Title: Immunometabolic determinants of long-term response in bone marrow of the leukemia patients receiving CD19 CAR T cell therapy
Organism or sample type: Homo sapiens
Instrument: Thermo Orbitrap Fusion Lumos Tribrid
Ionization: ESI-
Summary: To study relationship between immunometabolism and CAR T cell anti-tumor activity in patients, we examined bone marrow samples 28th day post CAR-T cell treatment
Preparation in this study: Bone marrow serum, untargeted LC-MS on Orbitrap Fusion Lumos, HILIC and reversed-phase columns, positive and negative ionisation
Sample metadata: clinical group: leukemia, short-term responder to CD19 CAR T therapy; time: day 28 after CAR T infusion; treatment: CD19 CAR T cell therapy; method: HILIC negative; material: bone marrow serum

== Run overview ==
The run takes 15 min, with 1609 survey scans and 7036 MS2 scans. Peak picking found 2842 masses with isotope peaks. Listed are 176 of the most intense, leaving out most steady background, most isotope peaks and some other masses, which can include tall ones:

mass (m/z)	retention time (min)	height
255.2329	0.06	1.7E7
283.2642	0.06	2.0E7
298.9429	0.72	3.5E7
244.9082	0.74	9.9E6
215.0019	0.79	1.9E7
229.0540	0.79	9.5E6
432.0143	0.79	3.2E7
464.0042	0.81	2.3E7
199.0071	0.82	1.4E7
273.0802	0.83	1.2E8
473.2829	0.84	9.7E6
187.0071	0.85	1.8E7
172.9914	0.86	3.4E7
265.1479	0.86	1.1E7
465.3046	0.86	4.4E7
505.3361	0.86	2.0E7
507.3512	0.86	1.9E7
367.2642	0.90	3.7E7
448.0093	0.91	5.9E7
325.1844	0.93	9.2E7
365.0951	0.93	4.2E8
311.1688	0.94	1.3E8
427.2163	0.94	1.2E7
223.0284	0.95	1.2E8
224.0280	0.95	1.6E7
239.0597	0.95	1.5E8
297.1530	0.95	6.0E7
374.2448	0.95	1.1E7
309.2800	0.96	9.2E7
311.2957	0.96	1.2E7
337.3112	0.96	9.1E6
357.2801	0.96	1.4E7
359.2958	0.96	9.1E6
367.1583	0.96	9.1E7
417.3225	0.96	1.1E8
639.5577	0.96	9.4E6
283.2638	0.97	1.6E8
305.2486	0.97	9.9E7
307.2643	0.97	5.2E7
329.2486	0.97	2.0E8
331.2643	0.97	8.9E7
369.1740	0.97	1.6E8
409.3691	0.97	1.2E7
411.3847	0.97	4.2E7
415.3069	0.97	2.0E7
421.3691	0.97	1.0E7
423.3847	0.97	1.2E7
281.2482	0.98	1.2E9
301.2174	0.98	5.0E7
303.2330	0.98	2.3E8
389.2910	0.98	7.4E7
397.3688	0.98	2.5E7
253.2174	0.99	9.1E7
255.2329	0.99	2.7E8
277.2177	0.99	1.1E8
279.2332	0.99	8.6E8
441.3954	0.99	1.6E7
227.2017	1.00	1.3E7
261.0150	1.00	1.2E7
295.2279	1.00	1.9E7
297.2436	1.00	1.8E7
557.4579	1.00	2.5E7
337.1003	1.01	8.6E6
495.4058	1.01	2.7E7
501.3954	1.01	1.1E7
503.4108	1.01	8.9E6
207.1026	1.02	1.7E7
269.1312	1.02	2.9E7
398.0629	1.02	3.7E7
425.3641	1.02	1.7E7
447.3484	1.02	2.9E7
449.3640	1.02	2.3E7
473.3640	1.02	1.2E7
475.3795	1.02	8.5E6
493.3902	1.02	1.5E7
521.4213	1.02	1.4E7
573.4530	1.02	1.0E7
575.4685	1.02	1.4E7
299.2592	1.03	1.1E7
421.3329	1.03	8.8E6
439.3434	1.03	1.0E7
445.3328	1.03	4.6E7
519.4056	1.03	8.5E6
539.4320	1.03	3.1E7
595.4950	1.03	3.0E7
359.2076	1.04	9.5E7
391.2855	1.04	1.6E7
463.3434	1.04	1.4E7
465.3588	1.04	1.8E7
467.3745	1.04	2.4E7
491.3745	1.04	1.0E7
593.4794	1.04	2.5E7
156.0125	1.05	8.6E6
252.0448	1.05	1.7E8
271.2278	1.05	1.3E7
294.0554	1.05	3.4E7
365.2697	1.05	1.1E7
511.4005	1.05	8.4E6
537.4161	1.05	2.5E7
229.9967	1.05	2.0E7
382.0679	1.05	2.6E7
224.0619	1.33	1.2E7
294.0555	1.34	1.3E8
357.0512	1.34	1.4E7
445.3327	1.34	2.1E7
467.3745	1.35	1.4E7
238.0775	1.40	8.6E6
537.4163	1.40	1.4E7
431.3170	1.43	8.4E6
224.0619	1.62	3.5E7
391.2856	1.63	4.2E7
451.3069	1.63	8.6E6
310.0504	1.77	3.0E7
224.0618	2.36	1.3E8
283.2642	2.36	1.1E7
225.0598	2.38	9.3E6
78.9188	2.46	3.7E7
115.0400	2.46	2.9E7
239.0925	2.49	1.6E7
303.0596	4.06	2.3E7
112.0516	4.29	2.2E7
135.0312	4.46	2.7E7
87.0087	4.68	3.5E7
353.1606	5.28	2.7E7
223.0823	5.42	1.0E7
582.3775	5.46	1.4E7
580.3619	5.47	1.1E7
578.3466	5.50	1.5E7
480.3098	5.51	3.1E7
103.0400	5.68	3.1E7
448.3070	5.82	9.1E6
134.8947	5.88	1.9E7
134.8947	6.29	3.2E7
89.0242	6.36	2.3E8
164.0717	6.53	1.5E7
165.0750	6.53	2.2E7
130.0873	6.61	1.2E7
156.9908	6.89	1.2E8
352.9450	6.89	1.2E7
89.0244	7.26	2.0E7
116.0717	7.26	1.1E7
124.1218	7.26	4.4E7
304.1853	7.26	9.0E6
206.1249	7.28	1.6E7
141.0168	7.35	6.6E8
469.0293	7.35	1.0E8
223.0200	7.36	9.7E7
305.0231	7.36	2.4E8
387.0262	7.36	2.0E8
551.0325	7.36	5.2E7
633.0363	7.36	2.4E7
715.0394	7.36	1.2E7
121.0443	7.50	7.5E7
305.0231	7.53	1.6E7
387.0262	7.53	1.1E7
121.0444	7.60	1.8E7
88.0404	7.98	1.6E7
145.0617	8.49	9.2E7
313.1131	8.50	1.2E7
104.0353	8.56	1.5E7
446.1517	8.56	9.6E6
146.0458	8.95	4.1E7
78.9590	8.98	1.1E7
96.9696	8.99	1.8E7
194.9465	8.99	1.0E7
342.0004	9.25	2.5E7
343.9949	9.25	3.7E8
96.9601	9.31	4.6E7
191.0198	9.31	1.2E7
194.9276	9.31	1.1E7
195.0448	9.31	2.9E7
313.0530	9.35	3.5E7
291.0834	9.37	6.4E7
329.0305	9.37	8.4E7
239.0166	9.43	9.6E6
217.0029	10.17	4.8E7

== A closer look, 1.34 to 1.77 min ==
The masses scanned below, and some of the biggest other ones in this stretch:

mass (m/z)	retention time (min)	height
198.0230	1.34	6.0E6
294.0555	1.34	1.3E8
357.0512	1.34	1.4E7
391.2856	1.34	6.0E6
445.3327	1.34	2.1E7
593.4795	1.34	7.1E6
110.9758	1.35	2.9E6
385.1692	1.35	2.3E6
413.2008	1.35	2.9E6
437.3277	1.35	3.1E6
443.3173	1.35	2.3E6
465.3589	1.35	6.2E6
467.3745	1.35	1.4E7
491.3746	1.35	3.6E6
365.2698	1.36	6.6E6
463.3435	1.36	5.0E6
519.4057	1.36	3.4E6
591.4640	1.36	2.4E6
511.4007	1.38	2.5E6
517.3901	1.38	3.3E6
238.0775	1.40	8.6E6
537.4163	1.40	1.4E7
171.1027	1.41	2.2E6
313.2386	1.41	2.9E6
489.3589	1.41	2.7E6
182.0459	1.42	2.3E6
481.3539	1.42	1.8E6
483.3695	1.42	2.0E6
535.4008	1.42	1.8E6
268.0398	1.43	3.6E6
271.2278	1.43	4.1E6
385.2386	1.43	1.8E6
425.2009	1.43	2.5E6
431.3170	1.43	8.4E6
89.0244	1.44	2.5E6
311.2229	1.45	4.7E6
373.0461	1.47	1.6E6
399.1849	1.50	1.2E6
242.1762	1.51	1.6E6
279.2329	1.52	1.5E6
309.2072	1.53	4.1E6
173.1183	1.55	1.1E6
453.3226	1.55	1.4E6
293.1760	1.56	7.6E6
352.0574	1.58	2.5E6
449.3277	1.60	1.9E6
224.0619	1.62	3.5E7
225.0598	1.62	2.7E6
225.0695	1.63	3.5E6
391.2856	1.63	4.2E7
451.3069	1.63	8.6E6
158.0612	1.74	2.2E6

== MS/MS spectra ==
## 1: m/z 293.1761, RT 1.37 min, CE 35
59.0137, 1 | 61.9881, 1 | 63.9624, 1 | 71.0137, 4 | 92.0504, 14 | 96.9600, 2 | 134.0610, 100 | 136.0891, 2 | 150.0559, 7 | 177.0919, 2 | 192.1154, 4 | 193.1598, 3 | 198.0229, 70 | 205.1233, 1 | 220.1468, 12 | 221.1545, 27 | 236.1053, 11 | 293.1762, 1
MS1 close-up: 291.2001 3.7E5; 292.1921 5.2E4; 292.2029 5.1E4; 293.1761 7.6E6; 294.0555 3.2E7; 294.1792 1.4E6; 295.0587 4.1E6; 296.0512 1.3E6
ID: Best ion formula, uncertain: C17H25O4-. Some main peaks are unassigned, so the spectrum may be mixed.

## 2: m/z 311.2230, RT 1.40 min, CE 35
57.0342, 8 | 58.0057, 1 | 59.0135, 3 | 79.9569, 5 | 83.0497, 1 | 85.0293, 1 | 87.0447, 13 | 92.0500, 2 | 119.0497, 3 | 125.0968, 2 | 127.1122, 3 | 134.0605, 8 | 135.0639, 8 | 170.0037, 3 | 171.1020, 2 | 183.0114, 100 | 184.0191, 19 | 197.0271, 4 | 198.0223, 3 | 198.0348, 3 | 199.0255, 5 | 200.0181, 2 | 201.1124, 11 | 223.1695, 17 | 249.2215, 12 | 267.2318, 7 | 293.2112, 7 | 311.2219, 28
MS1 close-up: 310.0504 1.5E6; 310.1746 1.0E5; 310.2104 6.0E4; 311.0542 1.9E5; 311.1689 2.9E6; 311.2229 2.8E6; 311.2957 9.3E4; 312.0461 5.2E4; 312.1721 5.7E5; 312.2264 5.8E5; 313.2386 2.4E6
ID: Ion C18H31O4-, likely [M-H]- of C18H32O4; structure open. The spectrum may be mixed.

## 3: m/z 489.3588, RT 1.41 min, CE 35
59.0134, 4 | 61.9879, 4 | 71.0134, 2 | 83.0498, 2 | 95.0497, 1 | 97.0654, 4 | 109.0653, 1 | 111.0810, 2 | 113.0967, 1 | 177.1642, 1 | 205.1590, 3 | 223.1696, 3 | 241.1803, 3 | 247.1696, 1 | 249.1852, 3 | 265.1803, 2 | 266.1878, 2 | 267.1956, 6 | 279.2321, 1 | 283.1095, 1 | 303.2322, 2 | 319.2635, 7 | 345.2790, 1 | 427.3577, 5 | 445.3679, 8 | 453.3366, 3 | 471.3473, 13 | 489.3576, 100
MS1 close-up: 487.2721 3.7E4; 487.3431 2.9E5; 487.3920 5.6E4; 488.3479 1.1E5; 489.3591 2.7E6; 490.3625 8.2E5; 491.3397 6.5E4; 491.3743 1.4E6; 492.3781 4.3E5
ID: The ion is C30H49O5-. Confidence 0.98.
Peak assignments:
- 59.0134: C2H3O2-
- 71.0134: C3H3O2-
- 83.0498: C5H7O-
- 95.0497: C6H7O-
- 97.0654: C6H9O-
- 109.0653: C7H9O-
- 111.0810: C7H11O-
- 113.0967: C7H13O-
- 177.1642: C13H21-
- 205.1590: C14H21O-
- 223.1696: C14H23O2-
- 241.1803: C14H25O3-
- 247.1696: C16H23O2-
- 249.1852: C16H25O2-
- 265.1803: C16H25O3-
- 266.1878: C16H26O3-•
- 267.1956: C16H27O3-
- 279.2321: C18H31O2-
- 303.2322: C20H31O2-
- 319.2635: C21H35O2-
- 345.2790: C23H37O2-
- 489.3576: C30H49O5- precursor

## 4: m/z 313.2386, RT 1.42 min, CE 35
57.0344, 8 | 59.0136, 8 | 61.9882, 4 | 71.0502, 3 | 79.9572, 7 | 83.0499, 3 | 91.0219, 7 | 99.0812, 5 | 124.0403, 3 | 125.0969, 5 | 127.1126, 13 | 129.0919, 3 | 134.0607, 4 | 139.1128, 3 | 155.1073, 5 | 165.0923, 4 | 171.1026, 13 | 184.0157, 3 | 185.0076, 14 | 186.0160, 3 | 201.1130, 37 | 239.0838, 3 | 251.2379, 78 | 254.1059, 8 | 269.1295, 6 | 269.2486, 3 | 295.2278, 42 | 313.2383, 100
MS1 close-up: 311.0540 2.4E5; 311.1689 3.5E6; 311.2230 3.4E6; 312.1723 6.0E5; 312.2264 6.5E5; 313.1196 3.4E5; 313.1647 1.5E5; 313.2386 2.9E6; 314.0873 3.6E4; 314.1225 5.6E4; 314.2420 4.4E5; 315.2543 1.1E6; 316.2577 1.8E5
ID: Ion C18H33O4-, likely [M-H]- of C18H34O4; structure open.

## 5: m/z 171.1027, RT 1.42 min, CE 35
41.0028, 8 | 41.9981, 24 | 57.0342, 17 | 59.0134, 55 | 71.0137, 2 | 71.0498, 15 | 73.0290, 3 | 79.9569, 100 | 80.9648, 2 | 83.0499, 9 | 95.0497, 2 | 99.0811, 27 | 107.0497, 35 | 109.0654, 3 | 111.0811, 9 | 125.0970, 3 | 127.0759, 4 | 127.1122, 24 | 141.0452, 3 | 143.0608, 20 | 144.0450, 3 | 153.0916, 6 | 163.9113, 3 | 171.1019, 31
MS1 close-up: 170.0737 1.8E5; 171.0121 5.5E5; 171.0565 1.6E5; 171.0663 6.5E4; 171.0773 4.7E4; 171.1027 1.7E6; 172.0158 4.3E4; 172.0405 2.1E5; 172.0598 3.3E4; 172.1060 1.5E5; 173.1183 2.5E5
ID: Comes out with scan 4, whose fragments include this mass, so it may be a piece formed before the scan. From this scan alone: The ion is C9H15O3-. Confidence 0.98.
Peak assignments:
- 41.0028: C2HO-
- 57.0342: C3H5O-
- 59.0134: C2H3O2-
- 71.0498: C4H7O-
- 83.0499: C5H7O-
- 99.0811: C6H11O-
- 107.0497: C7H7O-
- 111.0811: C7H11O-
- 127.1122: C8H15O-
- 153.0916: C9H13O2-
- 171.1019: C9H15O3- precursor

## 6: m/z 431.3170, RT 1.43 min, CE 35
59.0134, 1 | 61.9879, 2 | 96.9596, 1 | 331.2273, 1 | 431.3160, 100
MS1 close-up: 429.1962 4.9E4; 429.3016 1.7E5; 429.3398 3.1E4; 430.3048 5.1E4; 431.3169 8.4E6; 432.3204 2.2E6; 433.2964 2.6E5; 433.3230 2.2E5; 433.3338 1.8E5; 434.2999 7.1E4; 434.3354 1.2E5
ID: Best ion formula, uncertain: C27H43O4-. This scan alone may not settle the call.

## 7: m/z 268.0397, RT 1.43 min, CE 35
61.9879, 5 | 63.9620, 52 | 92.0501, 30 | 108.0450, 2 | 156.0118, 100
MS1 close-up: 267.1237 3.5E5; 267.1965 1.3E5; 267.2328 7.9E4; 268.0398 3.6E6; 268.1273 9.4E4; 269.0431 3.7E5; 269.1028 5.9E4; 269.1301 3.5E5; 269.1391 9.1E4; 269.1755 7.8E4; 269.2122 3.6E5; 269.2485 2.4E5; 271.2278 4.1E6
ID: Ion C10H10N3O4S-, likely [M-H]- of C10H11N3O4S; structure open. Confidence 0.99. Likely class: Benzene and substituted derivatives.
Possible structures for C10H11N3O4S [M-H]- (probability):
- 5-Hydroxysulfamethoxazole, Nc1ccc(S(=O)(=O)Nc2cc(CO)on2)cc1, p=12%
- none of these, p=88%
Peak assignments:
- 92.0501: C6H6N-
- 156.0118: C6H6NO2S-

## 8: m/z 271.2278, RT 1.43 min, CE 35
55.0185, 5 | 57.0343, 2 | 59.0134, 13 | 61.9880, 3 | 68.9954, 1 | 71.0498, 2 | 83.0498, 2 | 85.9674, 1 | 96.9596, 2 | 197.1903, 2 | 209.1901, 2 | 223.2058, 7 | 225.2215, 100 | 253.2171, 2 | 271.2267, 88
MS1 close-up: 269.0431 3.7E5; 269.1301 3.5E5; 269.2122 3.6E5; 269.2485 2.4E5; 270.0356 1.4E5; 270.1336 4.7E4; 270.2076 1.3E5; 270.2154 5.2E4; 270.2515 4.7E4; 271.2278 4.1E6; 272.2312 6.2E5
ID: The ion is C16H31O3-. Confidence 1.00. Likely class: Fatty Acyls.
Peak assignments:
- 55.0185: C3H3O-
- 59.0134: C2H3O2-
- 223.2058: C15H27O-
- 225.2215: C15H29O-
- 271.2267: C16H31O3- precursor

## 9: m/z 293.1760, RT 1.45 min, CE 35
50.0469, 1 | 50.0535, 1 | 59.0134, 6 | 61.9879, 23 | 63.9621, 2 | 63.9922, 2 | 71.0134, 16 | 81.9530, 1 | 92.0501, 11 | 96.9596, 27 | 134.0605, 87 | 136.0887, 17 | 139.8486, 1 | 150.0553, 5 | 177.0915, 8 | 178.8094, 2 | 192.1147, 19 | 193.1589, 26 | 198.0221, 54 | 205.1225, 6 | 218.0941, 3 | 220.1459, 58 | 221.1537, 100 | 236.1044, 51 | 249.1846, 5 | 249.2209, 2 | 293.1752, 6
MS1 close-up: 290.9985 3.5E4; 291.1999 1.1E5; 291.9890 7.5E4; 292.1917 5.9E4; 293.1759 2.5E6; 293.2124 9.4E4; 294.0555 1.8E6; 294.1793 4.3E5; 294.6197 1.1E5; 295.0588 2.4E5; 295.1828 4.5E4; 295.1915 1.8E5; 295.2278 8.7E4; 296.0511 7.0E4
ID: The ion is C17H25O4-. Confidence 0.99.
Peak assignments:
- 59.0134: C2H3O2-
- 71.0134: C3H3O2-
- 136.0887: C9H12O-•
- 177.0915: C11H13O2-
- 192.1147: C12H16O2-•
- 193.1589: C13H21O-
- 205.1225: C13H17O2-
- 220.1459: C14H20O2-•
- 221.1537: C14H21O2-
- 236.1044: C13H16O4-•
- 249.1846: C16H25O2-
- 293.1752: C17H25O4- precursor

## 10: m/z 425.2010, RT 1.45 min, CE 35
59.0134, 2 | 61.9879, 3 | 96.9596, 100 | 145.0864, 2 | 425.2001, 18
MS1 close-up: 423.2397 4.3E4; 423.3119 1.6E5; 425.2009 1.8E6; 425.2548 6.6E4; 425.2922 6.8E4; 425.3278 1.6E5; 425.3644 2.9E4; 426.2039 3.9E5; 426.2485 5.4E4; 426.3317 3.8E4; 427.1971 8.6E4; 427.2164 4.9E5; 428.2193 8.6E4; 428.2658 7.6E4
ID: Ion C22H33O6S-, likely [M-H]- of C22H34O6S; structure open. Confidence 0.96.
Peak assignments:
- 96.9596: HO4S-
- 425.2001: C22H33O6S- precursor

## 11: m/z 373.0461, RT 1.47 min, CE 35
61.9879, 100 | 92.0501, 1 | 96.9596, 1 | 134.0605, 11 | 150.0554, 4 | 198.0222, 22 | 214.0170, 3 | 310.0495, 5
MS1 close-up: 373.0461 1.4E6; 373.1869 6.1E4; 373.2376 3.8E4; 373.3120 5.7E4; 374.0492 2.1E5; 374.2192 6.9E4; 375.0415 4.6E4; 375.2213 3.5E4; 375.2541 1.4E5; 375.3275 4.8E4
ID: Level 4: C12H13N4O8S-.
Peak assignments:
- 134.0605: C8H8NO-
- 150.0554: C8H8NO2-
- 198.0222: C8H8NO3S-

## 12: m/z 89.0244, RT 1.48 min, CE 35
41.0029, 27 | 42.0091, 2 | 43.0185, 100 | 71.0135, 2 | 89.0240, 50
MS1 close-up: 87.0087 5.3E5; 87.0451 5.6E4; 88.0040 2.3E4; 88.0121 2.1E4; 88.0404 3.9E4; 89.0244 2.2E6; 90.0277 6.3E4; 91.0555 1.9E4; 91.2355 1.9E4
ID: The ion is C3H5O3-. Confidence 1.00.
Peak assignments:
- 41.0029: C2HO-
- 43.0185: C2H3O-
- 89.0240: C3H5O3- precursor

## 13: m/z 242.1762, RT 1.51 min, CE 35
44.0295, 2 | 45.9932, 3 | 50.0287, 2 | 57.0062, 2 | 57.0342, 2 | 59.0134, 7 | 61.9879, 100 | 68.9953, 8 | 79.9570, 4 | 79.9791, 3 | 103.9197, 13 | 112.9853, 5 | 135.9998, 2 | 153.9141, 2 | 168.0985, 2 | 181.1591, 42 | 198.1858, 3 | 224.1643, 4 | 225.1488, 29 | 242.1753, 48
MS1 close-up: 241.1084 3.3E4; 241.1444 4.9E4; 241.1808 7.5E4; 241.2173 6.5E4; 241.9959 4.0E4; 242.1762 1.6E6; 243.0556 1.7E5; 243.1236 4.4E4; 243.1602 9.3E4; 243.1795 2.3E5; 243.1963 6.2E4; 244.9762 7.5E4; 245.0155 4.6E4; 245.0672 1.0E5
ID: The ion is C13H24NO3-. Confidence 0.98.
Peak assignments:
- 59.0134: C2H3O2-
- 181.1591: C12H21O-
- 224.1643: C13H22NO2-
- 225.1488: C13H21O3-
- 242.1753: C13H24NO3- precursor

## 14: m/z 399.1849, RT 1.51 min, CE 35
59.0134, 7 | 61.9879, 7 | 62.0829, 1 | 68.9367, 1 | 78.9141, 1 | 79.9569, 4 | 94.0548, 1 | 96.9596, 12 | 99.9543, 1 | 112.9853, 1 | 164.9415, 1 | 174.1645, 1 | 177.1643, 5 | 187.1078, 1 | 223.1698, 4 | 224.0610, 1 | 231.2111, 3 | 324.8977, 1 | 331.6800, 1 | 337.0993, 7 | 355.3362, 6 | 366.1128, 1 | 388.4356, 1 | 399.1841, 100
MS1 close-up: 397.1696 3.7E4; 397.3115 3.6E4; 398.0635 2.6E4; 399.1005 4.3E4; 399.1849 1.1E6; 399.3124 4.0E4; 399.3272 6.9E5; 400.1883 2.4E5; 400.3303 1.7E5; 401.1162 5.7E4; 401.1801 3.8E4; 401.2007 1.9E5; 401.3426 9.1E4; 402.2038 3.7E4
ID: Best ion formula, uncertain: C20H31O6S-. This scan alone may not settle the call. Confidence 0.79.
Peak assignments:
- 59.0134: C2H3O2-
- 96.9596: HO4S-
- 177.1643: C13H21-
- 223.1698: C14H23O2-
- 231.2111: C17H27-
- 399.1841: C20H31O6S- precursor

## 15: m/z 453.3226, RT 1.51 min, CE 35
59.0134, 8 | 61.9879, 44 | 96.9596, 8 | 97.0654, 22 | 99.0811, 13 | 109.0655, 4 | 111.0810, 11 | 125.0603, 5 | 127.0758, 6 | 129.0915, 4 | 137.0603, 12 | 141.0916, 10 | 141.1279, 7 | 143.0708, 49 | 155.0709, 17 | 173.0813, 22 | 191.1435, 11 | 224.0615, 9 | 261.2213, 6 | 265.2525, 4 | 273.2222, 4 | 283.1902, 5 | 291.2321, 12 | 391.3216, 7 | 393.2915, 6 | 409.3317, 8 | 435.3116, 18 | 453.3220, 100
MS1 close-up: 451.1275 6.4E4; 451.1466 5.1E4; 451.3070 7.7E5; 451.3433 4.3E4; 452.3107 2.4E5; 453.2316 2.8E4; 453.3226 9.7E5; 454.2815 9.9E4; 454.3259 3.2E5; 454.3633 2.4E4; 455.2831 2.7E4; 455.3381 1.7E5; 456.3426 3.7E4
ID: The ion is C26H45O6-. Confidence 0.99.
Peak assignments:
- 59.0134: C2H3O2-
- 97.0654: C6H9O-
- 99.0811: C6H11O-
- 109.0655: C7H9O-
- 111.0810: C7H11O-
- 125.0603: C7H9O2-
- 127.0758: C7H11O2-
- 129.0915: C7H13O2-
- 137.0603: C8H9O2-
- 141.0916: C8H13O2-
- 141.1279: C9H17O-
- 143.0708: C7H11O3-
- 155.0709: C8H11O3-
- 173.0813: C8H13O4-
- 191.1435: C13H19O-
- 261.2213: C18H29O-
- 265.2525: C18H33O-
- 283.1902: C16H27O4-
- 291.2321: C19H31O2-
- 453.3220: C26H45O6- precursor

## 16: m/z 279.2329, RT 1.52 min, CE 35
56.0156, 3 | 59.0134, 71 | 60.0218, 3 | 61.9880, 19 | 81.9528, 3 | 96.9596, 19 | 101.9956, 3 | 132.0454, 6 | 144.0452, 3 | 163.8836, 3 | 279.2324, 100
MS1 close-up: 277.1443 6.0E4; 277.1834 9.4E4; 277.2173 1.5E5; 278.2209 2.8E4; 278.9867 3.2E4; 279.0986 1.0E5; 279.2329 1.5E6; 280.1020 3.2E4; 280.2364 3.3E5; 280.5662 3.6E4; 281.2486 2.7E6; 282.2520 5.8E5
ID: The ion is C18H31O2-. Confidence 0.95.
Peak assignments:
- 59.0134: C2H3O2-
- 279.2324: C18H31O2- precursor

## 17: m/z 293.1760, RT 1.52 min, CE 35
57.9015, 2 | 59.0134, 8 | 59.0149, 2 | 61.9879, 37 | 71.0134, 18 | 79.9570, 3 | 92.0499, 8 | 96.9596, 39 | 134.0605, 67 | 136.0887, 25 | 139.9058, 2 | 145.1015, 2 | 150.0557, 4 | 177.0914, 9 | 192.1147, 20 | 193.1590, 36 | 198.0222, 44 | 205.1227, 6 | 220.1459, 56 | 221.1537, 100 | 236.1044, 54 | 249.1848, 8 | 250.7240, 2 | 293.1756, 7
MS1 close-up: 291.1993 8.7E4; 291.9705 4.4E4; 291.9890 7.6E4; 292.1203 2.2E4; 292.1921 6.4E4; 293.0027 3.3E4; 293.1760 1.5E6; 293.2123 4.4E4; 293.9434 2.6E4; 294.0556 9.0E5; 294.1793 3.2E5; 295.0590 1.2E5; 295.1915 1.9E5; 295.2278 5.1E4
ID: The ion is C17H25O4-. Confidence 0.99.
Peak assignments:
- 59.0134: C2H3O2-
- 71.0134: C3H3O2-
- 136.0887: C9H12O-•
- 177.0914: C11H13O2-
- 192.1147: C12H16O2-•
- 193.1590: C13H21O-
- 205.1227: C13H17O2-
- 220.1459: C14H20O2-•
- 221.1537: C14H21O2-
- 236.1044: C13H16O4-•
- 249.1848: C16H25O2-
- 293.1756: C17H25O4- precursor

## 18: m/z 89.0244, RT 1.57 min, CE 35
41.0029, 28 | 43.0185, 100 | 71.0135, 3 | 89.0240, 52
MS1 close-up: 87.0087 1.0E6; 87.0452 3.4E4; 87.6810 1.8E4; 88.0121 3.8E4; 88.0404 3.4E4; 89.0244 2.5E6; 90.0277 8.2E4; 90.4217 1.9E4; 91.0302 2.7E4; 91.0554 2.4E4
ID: The ion is C3H5O3-. Confidence 1.00.
Peak assignments:
- 41.0029: C2HO-
- 43.0185: C2H3O-
- 89.0240: C3H5O3- precursor

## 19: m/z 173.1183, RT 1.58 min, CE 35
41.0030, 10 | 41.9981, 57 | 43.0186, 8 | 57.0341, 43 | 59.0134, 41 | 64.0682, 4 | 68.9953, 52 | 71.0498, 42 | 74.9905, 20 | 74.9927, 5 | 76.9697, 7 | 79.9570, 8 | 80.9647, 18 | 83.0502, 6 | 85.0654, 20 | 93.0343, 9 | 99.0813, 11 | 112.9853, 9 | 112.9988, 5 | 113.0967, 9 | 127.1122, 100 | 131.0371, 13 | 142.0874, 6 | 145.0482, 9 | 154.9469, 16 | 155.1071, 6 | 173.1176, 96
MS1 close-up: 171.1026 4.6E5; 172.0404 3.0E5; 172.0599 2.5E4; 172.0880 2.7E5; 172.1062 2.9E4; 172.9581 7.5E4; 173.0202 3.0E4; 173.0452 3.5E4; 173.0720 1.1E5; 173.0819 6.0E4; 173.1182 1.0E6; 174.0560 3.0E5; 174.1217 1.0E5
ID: The ion is C9H17O3-. Confidence 0.98.
Peak assignments:
- 41.0030: C2HO-
- 43.0186: C2H3O-
- 57.0341: C3H5O-
- 59.0134: C2H3O2-
- 71.0498: C4H7O-
- 83.0502: C5H7O-
- 85.0654: C5H9O-
- 93.0343: C6H5O-
- 99.0813: C6H11O-
- 113.0967: C7H13O-
- 127.1122: C8H15O-
- 155.1071: C9H15O2-
- 173.1176: C9H17O3- precursor

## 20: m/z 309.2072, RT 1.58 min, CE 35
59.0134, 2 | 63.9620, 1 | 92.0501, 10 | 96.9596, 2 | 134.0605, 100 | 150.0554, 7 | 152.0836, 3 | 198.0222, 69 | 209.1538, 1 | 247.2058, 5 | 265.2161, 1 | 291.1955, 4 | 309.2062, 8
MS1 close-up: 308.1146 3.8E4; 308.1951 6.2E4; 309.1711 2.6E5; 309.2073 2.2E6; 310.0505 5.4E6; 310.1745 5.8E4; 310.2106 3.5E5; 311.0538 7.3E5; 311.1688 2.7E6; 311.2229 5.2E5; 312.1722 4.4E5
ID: Ion C18H29O4-, likely [M-H]- of C18H30O4; structure open. Some main peaks are unassigned, so the spectrum may be mixed.

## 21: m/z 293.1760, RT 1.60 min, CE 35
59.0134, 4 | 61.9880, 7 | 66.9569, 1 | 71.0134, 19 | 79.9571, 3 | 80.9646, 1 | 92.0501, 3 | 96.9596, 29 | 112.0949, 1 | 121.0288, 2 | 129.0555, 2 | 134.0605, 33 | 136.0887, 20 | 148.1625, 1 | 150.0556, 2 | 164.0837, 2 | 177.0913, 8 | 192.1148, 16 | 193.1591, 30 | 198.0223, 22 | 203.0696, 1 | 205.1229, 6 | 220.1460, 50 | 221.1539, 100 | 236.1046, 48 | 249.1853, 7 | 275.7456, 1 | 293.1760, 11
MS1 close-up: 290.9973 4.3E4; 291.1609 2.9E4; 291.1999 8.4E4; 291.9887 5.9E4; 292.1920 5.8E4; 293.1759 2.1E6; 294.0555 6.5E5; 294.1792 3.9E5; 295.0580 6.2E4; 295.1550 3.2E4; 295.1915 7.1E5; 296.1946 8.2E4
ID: Ion C17H25O4-, likely [M-H]- of C17H26O4; structure open. Confidence 0.98.
Possible structures for C17H26O4 [M-H]- (probability):
- CC(C)(C)C1=CC(O)(CCC(=O)O)C=C(C(C)(C)C)C1=O, p=24%
- 2-(3,5-ditert-butyl-4-hydroxyphenoxy)propanoic acid, CC(Oc1cc(C(C)(C)C)c(O)c(C(C)(C)C)c1)C(=O)O, p=4%
- none of these, p=72%
Peak assignments:
- 59.0134: C2H3O2-
- 71.0134: C3H3O2-
- 136.0887: C9H12O-•
- 177.0913: C11H13O2-
- 192.1148: C12H16O2-•
- 193.1591: C13H21O-
- 205.1229: C13H17O2-
- 220.1460: C14H20O2-•
- 221.1539: C14H21O2-
- 236.1046: C13H16O4-•
- 249.1853: C16H25O2-
- 293.1760: C17H25O4- precursor

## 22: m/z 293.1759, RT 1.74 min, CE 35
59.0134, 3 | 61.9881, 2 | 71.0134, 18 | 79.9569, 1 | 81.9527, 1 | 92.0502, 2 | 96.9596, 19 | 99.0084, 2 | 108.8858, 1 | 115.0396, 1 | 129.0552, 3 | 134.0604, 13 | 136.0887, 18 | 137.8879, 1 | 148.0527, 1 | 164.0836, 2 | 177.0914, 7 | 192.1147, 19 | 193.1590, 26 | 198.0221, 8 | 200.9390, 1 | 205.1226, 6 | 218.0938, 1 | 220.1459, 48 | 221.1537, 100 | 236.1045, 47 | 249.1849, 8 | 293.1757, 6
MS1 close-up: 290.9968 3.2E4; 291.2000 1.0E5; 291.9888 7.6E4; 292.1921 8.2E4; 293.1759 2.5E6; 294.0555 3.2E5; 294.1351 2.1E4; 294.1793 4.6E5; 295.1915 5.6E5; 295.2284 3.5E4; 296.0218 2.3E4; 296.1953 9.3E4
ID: Likely CC(C)(C)C1=CC(O)(CCC(=O)O)C=C(C(C)(C)C)C1=O or a close isomer (C17H26O4, [M-H]-). Confidence 0.82.
Possible structures for C17H26O4 [M-H]- (probability):
- CC(C)(C)C1=CC(O)(CCC(=O)O)C=C(C(C)(C)C)C1=O, p=48%
- none of these, p=52%
Peak assignments:
- 71.0134: C3H3O2-
- 136.0887: C9H12O-•
- 177.0914: C11H13O2-
- 192.1147: C12H16O2-•
- 193.1590: C13H21O-
- 205.1226: C13H17O2-
- 220.1459: C14H20O2-•
- 221.1537: C14H21O2-
- 236.1045: C13H16O4-•
- 249.1849: C16H25O2-
- 293.1757: C17H25O4- precursor

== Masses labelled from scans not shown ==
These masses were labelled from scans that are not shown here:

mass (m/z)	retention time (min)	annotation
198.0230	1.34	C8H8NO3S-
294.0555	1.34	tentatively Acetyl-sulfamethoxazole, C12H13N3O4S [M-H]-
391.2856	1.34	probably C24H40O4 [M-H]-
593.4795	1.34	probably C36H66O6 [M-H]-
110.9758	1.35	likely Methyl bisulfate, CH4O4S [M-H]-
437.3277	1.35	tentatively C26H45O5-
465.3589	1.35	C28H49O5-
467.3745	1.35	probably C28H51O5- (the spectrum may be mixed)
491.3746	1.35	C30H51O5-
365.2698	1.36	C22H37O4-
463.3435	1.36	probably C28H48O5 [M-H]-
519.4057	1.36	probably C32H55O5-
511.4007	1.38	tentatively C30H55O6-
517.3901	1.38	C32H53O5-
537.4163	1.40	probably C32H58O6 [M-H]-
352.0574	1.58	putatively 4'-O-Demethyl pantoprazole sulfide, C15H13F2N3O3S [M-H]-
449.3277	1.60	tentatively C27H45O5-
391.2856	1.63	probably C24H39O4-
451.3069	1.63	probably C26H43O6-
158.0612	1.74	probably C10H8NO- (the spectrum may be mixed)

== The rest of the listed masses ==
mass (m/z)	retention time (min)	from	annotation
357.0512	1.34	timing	probably [M+NO3]- of the molecule that gives 294.0555 (tentatively Acetyl-sulfamethoxazole)
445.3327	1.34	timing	probably [M-H-H2O]- of the molecule that gives 463.3435 (C28H48O5)
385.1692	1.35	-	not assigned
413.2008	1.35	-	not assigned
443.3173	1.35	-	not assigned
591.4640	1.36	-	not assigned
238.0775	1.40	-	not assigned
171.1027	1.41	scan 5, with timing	C9H15O3-, probably an in-source fragment of the molecule that gives 313.2386 (C18H34O4)
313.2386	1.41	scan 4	probably C18H34O4 [M-H]-
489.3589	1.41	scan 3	C30H49O5-
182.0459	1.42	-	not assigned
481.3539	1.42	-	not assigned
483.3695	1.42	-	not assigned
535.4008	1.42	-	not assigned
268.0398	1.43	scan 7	probably C10H11N3O4S [M-H]-
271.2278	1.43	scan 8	C16H31O3-
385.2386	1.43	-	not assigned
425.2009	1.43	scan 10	probably C22H34O6S [M-H]-
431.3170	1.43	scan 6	tentatively C27H43O4-
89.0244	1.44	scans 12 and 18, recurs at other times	C3H5O3- (perhaps background, or a peak's tail)
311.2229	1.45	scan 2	probably C18H32O4 [M-H]- (the spectrum may be mixed)
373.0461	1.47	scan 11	C12H13N4O8S-
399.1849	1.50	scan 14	tentatively C20H31O6S-
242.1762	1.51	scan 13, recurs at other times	C13H24NO3- (perhaps background, or a peak's tail)
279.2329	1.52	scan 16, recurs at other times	C18H31O2- (perhaps background, or a peak's tail)
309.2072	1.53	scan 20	probably C18H30O4 [M-H]- (the spectrum may be mixed)
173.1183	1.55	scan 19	C9H17O3-
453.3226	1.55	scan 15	C26H45O6-
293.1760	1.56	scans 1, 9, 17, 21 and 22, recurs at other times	likely CC(C)(C)C1=CC(O)(CCC(=O)O)C=C(C(C)(C)C)C1=O or an isomer, C17H26O4 [M-H]-, usually a lab contaminant (perhaps background, or a peak's tail)
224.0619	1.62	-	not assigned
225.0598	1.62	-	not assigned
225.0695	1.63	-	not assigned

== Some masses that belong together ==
- At 1.34 min, 2 masses probably come from one molecule, tentatively Acetyl-sulfamethoxazole (C12H13N3O4S): 294.0555 [M-H]- and 357.0512 [M+NO3]-.
- At 1.36 min, 2 masses probably come from one molecule, C28H48O5: 463.3435 [M-H]- and 445.3327 [M-H-H2O]-.
- At 1.41 min, 2 masses probably come from one molecule, C18H34O4: 313.2386 [M-H]- and 171.1027 fragment.